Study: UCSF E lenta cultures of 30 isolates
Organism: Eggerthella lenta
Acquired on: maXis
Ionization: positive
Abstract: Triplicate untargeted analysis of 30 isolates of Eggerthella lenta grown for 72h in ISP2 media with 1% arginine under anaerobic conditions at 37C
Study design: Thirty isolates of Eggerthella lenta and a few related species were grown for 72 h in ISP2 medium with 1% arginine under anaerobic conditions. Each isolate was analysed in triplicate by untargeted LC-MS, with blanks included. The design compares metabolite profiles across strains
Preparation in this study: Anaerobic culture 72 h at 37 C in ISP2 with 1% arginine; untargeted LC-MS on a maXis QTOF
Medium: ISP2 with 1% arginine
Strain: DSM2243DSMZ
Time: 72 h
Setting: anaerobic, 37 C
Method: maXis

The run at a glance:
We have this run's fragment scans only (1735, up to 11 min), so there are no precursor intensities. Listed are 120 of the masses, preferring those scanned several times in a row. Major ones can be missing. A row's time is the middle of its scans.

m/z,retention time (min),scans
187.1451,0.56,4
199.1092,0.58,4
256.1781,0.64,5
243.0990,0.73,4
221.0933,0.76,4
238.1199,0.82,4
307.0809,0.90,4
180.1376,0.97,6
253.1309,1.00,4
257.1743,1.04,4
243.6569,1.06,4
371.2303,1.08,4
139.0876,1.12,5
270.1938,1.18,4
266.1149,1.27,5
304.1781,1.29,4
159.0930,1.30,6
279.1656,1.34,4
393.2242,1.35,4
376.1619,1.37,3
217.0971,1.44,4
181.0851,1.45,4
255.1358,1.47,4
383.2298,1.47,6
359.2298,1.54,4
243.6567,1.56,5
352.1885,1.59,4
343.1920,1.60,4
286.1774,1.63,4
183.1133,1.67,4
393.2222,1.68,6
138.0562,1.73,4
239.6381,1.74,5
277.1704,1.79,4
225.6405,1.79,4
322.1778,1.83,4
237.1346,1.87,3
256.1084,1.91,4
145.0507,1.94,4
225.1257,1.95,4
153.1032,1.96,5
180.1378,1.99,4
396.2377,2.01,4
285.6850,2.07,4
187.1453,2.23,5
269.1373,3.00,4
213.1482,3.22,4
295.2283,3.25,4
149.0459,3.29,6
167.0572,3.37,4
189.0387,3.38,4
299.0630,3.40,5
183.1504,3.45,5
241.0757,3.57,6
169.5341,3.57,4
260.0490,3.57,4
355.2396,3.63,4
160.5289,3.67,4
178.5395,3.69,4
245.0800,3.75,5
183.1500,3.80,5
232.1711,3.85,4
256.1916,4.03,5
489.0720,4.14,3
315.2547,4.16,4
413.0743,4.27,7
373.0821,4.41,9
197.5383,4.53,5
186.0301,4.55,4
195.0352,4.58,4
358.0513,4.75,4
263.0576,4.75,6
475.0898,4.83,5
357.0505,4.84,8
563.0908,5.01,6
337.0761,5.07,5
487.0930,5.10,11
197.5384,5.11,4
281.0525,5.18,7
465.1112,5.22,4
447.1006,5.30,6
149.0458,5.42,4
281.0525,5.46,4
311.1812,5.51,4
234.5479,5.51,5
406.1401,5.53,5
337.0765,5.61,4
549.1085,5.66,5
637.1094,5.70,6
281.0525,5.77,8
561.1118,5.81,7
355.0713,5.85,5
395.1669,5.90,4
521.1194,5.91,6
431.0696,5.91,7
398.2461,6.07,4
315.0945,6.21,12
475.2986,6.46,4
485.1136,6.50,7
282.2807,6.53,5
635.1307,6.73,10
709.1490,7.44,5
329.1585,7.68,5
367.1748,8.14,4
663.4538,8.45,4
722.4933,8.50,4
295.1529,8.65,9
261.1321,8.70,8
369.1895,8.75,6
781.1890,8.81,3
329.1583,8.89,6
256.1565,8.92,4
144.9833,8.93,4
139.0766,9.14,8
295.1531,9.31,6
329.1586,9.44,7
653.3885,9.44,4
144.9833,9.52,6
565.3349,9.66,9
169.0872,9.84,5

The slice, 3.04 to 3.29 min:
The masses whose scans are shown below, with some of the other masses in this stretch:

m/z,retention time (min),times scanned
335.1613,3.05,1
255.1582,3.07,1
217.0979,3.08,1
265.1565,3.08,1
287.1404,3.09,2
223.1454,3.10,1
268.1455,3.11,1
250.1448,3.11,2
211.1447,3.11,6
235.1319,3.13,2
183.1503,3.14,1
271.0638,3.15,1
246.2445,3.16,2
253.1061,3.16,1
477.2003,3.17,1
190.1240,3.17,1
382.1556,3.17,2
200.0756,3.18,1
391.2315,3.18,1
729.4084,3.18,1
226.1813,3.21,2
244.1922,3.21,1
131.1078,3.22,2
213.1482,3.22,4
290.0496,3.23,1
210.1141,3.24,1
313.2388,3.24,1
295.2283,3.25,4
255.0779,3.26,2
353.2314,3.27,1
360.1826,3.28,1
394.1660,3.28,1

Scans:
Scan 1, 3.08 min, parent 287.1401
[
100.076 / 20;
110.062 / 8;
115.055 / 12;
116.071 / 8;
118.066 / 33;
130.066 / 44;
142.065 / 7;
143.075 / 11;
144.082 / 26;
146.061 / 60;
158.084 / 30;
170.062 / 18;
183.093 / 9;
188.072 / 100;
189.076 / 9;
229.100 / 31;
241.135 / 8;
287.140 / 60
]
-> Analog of Trp-C5:0 (CCCCC(=O)NC(Cc1c[nH]c2ccccc12)C(=O)O); mass difference -2.0157, -H2. Formula C16H18N2O3, [M+H]+. The formula is firmer than the structure.
Peak formulas, by exact mass: 115.055 C9H7+; 118.066 C8H8N+; 130.066 C9H8N+; 142.065 C10H8N+; 144.082 C10H10N+; 146.061 C9H8NO+; 158.084 C10H10N2+•; 188.072 C11H10NO2+; 241.135 C15H17N2O+; 287.140 precursor

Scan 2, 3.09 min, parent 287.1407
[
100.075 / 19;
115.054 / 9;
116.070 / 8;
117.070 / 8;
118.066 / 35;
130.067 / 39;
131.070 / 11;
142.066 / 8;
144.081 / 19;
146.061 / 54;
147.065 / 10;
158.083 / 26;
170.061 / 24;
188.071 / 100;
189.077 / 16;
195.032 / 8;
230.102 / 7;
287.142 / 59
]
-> Small ions: 144.081 C10H10N+, 117.070 C9H9+, 116.070 C5H10NO2+, 115.054 C9H7+. Formula: undetermined. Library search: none.

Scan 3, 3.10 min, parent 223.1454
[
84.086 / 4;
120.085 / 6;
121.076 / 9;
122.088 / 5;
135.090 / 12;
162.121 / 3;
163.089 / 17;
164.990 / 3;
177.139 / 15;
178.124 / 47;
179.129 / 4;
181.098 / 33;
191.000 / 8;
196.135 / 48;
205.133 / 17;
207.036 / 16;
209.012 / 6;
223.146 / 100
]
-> Losses from the precursor: HCN to 196.135, C3H6 to 181.098, CH3NO to 178.124, CH2O2 to 177.139. Small ions: 121.076 C7H9N2+. Formula: undetermined. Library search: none.

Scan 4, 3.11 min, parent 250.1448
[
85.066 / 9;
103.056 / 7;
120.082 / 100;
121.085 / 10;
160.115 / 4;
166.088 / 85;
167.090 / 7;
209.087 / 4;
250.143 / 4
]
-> Ion formula C14H20NO3+; adduct and structure open. This scan alone may not settle the call. (p = 0.96).
Peak formulas, by exact mass: 85.066 C5H9O+; 120.082 C8H10N+; 250.143 precursor

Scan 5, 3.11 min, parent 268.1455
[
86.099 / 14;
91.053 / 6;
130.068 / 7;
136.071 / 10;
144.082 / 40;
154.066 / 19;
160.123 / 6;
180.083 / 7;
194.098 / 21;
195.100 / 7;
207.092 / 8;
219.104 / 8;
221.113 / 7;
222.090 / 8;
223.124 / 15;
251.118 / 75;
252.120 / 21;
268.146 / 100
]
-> C16H18N3O+; most likely C16H17N3O as [M+H]+. No structure assigned. (p = 0.82).
Peak formulas, by exact mass: 144.082 C10H10N+; 154.066 C11H8N+; 194.098 C14H12N+; 207.092 C14H11N2+; 223.124 C15H15N2+; 251.118 C16H15N2O+; 268.146 precursor
Possible structures for C16H17N3O [M+H]+ (probability): NC(=O)C1=C2c3ccccc3CCN2CC12C=CCN2 (0.15); SMER 10, Nn1cnc2c(c1=O)C1(CCCC1)Cc1ccccc1-2 (0.04); something else (0.81)

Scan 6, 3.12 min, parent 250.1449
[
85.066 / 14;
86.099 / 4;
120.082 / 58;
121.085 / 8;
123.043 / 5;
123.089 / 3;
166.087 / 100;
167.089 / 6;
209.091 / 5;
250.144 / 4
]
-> Ion formula C14H20NO3+; adduct and structure open. This scan alone may not settle the call. (p = 0.96).
Peak formulas, by exact mass: 120.082 C8H10N+; 123.043 C7H7O2+; 166.087 C9H12NO2+; 250.144 precursor

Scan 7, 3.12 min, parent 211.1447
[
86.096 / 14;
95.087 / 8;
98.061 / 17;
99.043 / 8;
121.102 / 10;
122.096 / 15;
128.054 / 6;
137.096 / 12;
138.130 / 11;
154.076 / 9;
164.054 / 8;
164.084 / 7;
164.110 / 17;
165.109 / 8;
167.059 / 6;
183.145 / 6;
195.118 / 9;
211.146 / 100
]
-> Small ions: 122.096 C8H12N+, 121.102 C9H13+, 98.061 C5H8NO+, 86.096 C5H12N+. Possible markers: 86.096 (leucine or isoleucine immonium). Formula: undetermined. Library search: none.

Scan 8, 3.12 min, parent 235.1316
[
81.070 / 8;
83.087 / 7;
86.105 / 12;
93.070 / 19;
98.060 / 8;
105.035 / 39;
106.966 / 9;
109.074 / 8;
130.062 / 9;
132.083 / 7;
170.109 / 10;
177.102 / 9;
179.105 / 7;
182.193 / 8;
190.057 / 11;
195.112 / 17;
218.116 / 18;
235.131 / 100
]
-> Small ions: 93.070 C7H9+, 81.070 C6H9+. Formula: undetermined. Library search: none.

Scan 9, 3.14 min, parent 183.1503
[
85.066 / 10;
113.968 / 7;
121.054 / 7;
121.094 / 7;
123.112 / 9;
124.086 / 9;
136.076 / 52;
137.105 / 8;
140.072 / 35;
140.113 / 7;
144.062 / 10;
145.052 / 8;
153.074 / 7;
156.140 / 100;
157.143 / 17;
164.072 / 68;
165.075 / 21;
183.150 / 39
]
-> Tentative composition C10H19N2O+. This scan alone may not settle the call.

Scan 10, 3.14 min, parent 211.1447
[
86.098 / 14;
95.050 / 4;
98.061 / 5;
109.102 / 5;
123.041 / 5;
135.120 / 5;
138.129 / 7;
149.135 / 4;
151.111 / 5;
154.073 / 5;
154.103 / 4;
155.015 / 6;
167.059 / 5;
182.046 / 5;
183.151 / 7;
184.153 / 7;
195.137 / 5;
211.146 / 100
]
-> Tentative composition C11H19N2O2+.

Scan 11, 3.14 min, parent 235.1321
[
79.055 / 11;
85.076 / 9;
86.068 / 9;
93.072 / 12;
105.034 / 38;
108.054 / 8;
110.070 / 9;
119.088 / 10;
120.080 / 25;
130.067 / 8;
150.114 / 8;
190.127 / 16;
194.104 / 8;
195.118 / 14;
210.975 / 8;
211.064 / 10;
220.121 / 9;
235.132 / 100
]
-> Small ions: 85.076 C4H9N2+, 79.055 C6H7+. Formula: undetermined. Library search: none.

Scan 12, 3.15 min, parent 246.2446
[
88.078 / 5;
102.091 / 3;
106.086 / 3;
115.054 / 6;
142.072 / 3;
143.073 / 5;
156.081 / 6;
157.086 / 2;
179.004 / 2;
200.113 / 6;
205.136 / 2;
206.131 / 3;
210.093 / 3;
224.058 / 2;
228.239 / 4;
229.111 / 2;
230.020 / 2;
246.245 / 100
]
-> Formula: undetermined. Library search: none.

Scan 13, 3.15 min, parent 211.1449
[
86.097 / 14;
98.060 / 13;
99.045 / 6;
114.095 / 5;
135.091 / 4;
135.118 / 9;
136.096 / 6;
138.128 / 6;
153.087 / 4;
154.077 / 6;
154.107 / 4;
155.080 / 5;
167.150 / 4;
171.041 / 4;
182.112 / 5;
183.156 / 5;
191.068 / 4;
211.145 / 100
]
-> Tentative composition C11H19N2O2+.

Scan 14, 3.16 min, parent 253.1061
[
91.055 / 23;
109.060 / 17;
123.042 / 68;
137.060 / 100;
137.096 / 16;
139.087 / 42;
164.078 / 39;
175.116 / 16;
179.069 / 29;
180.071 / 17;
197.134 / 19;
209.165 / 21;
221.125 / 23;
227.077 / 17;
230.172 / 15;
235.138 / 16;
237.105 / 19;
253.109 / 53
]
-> Small ions: 91.055 C7H7+. Possible markers: 91.055 (benzyl or tropylium). Formula: undetermined. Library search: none.

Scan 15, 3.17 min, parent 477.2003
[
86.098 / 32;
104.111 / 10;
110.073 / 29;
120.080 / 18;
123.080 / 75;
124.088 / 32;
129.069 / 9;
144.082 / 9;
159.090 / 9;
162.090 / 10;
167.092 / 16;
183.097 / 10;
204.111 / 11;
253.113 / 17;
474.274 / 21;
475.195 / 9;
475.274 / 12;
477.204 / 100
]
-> Small ions: 144.082 C10H10N+, 120.080 C8H10N+, 86.098 C5H12N+. Possible markers: 120.080 (phenylalanine immonium), 86.098 (leucine or isoleucine immonium). Formula: undetermined. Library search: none.

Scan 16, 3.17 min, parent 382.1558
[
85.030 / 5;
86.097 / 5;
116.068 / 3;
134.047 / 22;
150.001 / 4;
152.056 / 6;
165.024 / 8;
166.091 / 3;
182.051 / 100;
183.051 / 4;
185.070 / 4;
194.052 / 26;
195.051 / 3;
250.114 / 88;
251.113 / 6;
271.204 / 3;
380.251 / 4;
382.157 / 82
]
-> [M+H]+ of C16H23N5O4S, probably CSc1nc(NCC=C(C)C)c2ncn(C3OC(CO)C(O)C3O)c2n1. (p = 0.75).
Peak formulas, by exact mass: 86.097 C5H12N+ (*NCC=C(C)C); 134.047 C5H4N5+; 150.001 C7H4NOS+; 152.056 C5H6N5O+; 165.024 C6H5N4S+; 182.051 C8H10N2OS+•; 183.051 C6H7N4O3+; 194.052 C9H10N2OS+•; 251.113 C11H15N4O3+; 382.157 precursor
Possible structures for C16H23N5O4S [M+H]+ (probability): CSc1nc(NCC=C(C)C)c2ncn(C3OC(CO)C(O)C3O)c2n1 (0.75); something else (0.25)

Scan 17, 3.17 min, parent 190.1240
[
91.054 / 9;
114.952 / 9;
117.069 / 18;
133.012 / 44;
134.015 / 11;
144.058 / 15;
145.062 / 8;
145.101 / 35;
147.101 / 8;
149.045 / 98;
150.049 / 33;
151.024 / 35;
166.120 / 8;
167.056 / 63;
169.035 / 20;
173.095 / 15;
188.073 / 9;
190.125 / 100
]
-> Small ions: 145.101 C11H13+, 91.054 C7H7+. Formula: undetermined. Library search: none.

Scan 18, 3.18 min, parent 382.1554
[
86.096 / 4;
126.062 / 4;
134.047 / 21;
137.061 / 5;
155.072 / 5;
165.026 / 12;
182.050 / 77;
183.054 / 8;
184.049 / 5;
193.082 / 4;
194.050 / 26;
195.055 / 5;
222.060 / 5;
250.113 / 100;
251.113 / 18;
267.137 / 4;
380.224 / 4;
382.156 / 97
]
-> [M+H]+ of C16H23N5O4S, probably CSc1nc(NCC=C(C)C)c2ncn(C3OC(CO)C(O)C3O)c2n1. (p = 0.74). Class: Purine nucleosides.
Peak formulas, by exact mass: 134.047 C5H4N5+; 182.050 C6H8N5S+; 194.050 C7H8N5S+; 250.113 C11H16N5S+ (*n1cnc2c(NCC=C(C)C)nc(SC)nc21); 251.113 C11H15N4O3+; 382.156 precursor
Possible structures for C16H23N5O4S [M+H]+ (probability): CSc1nc(NCC=C(C)C)c2ncn(C3OC(CO)C(O)C3O)c2n1 (0.74); something else (0.26)

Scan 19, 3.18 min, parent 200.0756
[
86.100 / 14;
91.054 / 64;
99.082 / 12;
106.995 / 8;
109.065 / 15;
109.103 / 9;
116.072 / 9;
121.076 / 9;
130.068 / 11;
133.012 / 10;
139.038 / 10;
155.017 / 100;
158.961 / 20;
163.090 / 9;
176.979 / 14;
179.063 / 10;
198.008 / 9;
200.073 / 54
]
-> Tentative composition C9H14NO2S+. (p = 0.60). Class: Benzene and substituted derivatives.
Peak formulas, by exact mass: 91.054 C7H7+; 109.065 C7H9O+; 130.068 C6H12NS+; 133.012 C8H5S+; 155.017 C7H7O2S+; 200.073 precursor
Possible structures for C9H13NO2S [M+H]+ (probability): N-Ethyl-o-toluenesulfonamide, CCNS(=O)(=O)c1ccccc1C (0.10); Ethyl tosylamide, CCNS(=O)(=O)c1ccc(C)cc1 (0.05); N1,N1,4-trimethylbenzene-1-sulfonamide, Cc1ccc(S(=O)(=O)N(C)C)cc1 (0.03); something else (0.82)

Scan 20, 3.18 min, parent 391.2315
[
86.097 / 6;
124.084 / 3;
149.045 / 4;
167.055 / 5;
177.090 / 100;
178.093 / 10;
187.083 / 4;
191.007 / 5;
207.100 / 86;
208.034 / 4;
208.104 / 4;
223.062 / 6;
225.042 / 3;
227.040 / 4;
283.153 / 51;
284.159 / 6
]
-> Hexa(methoxymethyl)melamine, COCN(COC)c1nc(N(COC)COC)nc(N(COC)COC)n1; C15H30N6O6, [M+H]+. No standard was run. (p = 0.93).
Peak formulas, by exact mass: 86.097 C5H12N+; 167.055 C5H11O6+; 207.100 C8H11N6O+; 283.153 C13H21N3O4+•
Possible structures for C15H30N6O6 [M+H]+ (probability): Hexa(methoxymethyl)melamine, COCN(COC)c1nc(N(COC)COC)nc(N(COC)COC)n1 (0.93); something else (0.07)

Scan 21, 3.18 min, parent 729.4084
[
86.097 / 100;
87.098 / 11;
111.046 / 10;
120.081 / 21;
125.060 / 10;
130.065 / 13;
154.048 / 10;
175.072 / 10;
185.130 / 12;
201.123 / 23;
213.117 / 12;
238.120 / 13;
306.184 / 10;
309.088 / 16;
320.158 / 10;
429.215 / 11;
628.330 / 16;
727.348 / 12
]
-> Small ions: 130.065 C9H8N+, 120.081 C8H10N+, 86.097 C5H12N+. Possible markers: 120.081 (phenylalanine immonium), 86.097 (leucine or isoleucine immonium). Formula: undetermined. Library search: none.

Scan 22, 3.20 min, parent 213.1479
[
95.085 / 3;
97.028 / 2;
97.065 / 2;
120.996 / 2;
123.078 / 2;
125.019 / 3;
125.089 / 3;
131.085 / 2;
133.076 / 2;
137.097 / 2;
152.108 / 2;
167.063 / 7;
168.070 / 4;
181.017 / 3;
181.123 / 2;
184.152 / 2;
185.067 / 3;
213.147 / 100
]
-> Ion formula C12H21O3+; adduct and structure open. This scan alone may not settle the call.

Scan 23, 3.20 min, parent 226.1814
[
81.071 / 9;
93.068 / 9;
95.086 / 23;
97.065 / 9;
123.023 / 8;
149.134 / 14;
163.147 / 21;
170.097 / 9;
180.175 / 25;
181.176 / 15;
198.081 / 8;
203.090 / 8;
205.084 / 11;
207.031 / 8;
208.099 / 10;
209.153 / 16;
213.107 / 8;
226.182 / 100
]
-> Tentative composition C13H24NO2+.

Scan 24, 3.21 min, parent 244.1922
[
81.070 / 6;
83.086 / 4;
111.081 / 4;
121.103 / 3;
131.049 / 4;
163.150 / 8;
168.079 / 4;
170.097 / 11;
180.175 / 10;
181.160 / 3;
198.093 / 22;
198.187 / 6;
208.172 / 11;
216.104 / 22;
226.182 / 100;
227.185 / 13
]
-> C13H26NO3+; most likely C13H25NO3 as [M+H]+. No structure assigned. (p = 0.93).
Peak formulas, by exact mass: 81.070 C6H9+; 83.086 C6H11+; 111.081 C7H11O+; 180.175 C12H22N+; 198.187 C12H24NO+; 226.182 C13H24NO2+

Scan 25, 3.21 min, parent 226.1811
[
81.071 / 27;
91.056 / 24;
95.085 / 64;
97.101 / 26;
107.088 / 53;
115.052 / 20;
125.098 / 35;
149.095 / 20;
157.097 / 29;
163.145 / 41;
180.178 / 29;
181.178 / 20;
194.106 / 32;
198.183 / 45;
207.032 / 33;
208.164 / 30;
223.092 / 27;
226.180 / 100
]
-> Tentative composition C13H24NO2+. Some main peaks are unassigned, so the spectrum may be mixed.

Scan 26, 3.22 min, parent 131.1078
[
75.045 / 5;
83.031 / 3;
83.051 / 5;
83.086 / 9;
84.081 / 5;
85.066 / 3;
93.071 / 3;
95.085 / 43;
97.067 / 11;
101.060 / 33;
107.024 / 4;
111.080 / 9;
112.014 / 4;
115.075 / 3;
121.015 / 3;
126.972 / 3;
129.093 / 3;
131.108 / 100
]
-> Losses from the precursor: C4H8 to 75.045. Small ions: 83.086 C6H11+, 75.045 C3H7O2+. Formula: undetermined. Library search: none.

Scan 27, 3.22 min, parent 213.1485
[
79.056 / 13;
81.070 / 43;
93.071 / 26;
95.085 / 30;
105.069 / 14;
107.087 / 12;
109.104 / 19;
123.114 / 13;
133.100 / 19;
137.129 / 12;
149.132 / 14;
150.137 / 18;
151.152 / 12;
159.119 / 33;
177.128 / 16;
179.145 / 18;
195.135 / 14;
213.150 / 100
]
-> Ion formula C12H21O3+; adduct and structure open.

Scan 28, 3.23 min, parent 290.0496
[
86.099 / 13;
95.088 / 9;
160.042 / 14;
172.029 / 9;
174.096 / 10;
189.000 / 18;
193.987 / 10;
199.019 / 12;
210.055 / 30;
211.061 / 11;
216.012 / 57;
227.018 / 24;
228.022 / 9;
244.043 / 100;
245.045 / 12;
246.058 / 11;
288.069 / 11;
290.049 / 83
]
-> Tentative composition C14H12NO4S+. This scan alone may not settle the call. (p = 0.84).
Peak formulas, by exact mass: 210.055 C13H8NO2+; 216.012 C11H6NO2S+; 244.043 C13H10NO2S+; 246.058 C13H12NO2S+; 290.049 precursor

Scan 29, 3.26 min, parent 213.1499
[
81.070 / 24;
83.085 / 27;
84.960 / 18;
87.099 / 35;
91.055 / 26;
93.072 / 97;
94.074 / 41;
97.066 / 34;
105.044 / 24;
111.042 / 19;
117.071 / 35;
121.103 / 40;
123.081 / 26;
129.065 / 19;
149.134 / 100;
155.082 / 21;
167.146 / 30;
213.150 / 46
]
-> Ion formula C12H21O3+; adduct and structure open. This scan alone may not settle the call. Some main peaks are unassigned, so the spectrum may be mixed.

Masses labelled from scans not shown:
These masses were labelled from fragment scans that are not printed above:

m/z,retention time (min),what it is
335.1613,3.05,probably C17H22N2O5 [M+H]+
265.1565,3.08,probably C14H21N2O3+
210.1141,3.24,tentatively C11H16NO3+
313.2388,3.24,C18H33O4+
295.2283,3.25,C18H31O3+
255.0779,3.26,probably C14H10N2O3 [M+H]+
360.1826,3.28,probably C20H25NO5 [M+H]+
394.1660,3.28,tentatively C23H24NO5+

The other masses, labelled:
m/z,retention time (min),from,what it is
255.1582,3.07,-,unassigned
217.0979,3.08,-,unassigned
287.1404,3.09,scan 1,probably C16H18N2O3 [M+H]+
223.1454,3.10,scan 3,unassigned
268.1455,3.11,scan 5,probably C16H17N3O [M+H]+
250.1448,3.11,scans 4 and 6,probably C14H20NO3+
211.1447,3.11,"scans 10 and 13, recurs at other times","tentatively C11H19N2O2+ (perhaps background, or a peak's tail)"
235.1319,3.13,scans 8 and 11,unassigned
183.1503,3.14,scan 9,tentatively C10H19N2O+
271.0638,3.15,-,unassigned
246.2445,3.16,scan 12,unassigned
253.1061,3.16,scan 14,unassigned
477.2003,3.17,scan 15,unassigned
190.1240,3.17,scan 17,unassigned
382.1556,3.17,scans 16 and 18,"likely CSc1nc(NCC=C(C)C)c2ncn(C3OC(CO)C(O)C3O)c2n1, C16H23N5O4S [M+H]+"
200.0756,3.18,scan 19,tentatively C9H14NO2S+
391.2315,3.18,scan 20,"Hexa(methoxymethyl)melamine, C15H30N6O6 [M+H]+, usually a lab contaminant"
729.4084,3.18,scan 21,unassigned
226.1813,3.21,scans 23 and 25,tentatively C13H24NO2+
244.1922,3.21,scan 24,probably C13H25NO3 [M+H]+
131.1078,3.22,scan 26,unassigned
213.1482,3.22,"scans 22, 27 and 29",probably C12H21O3+
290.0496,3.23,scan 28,tentatively C14H12NO4S+
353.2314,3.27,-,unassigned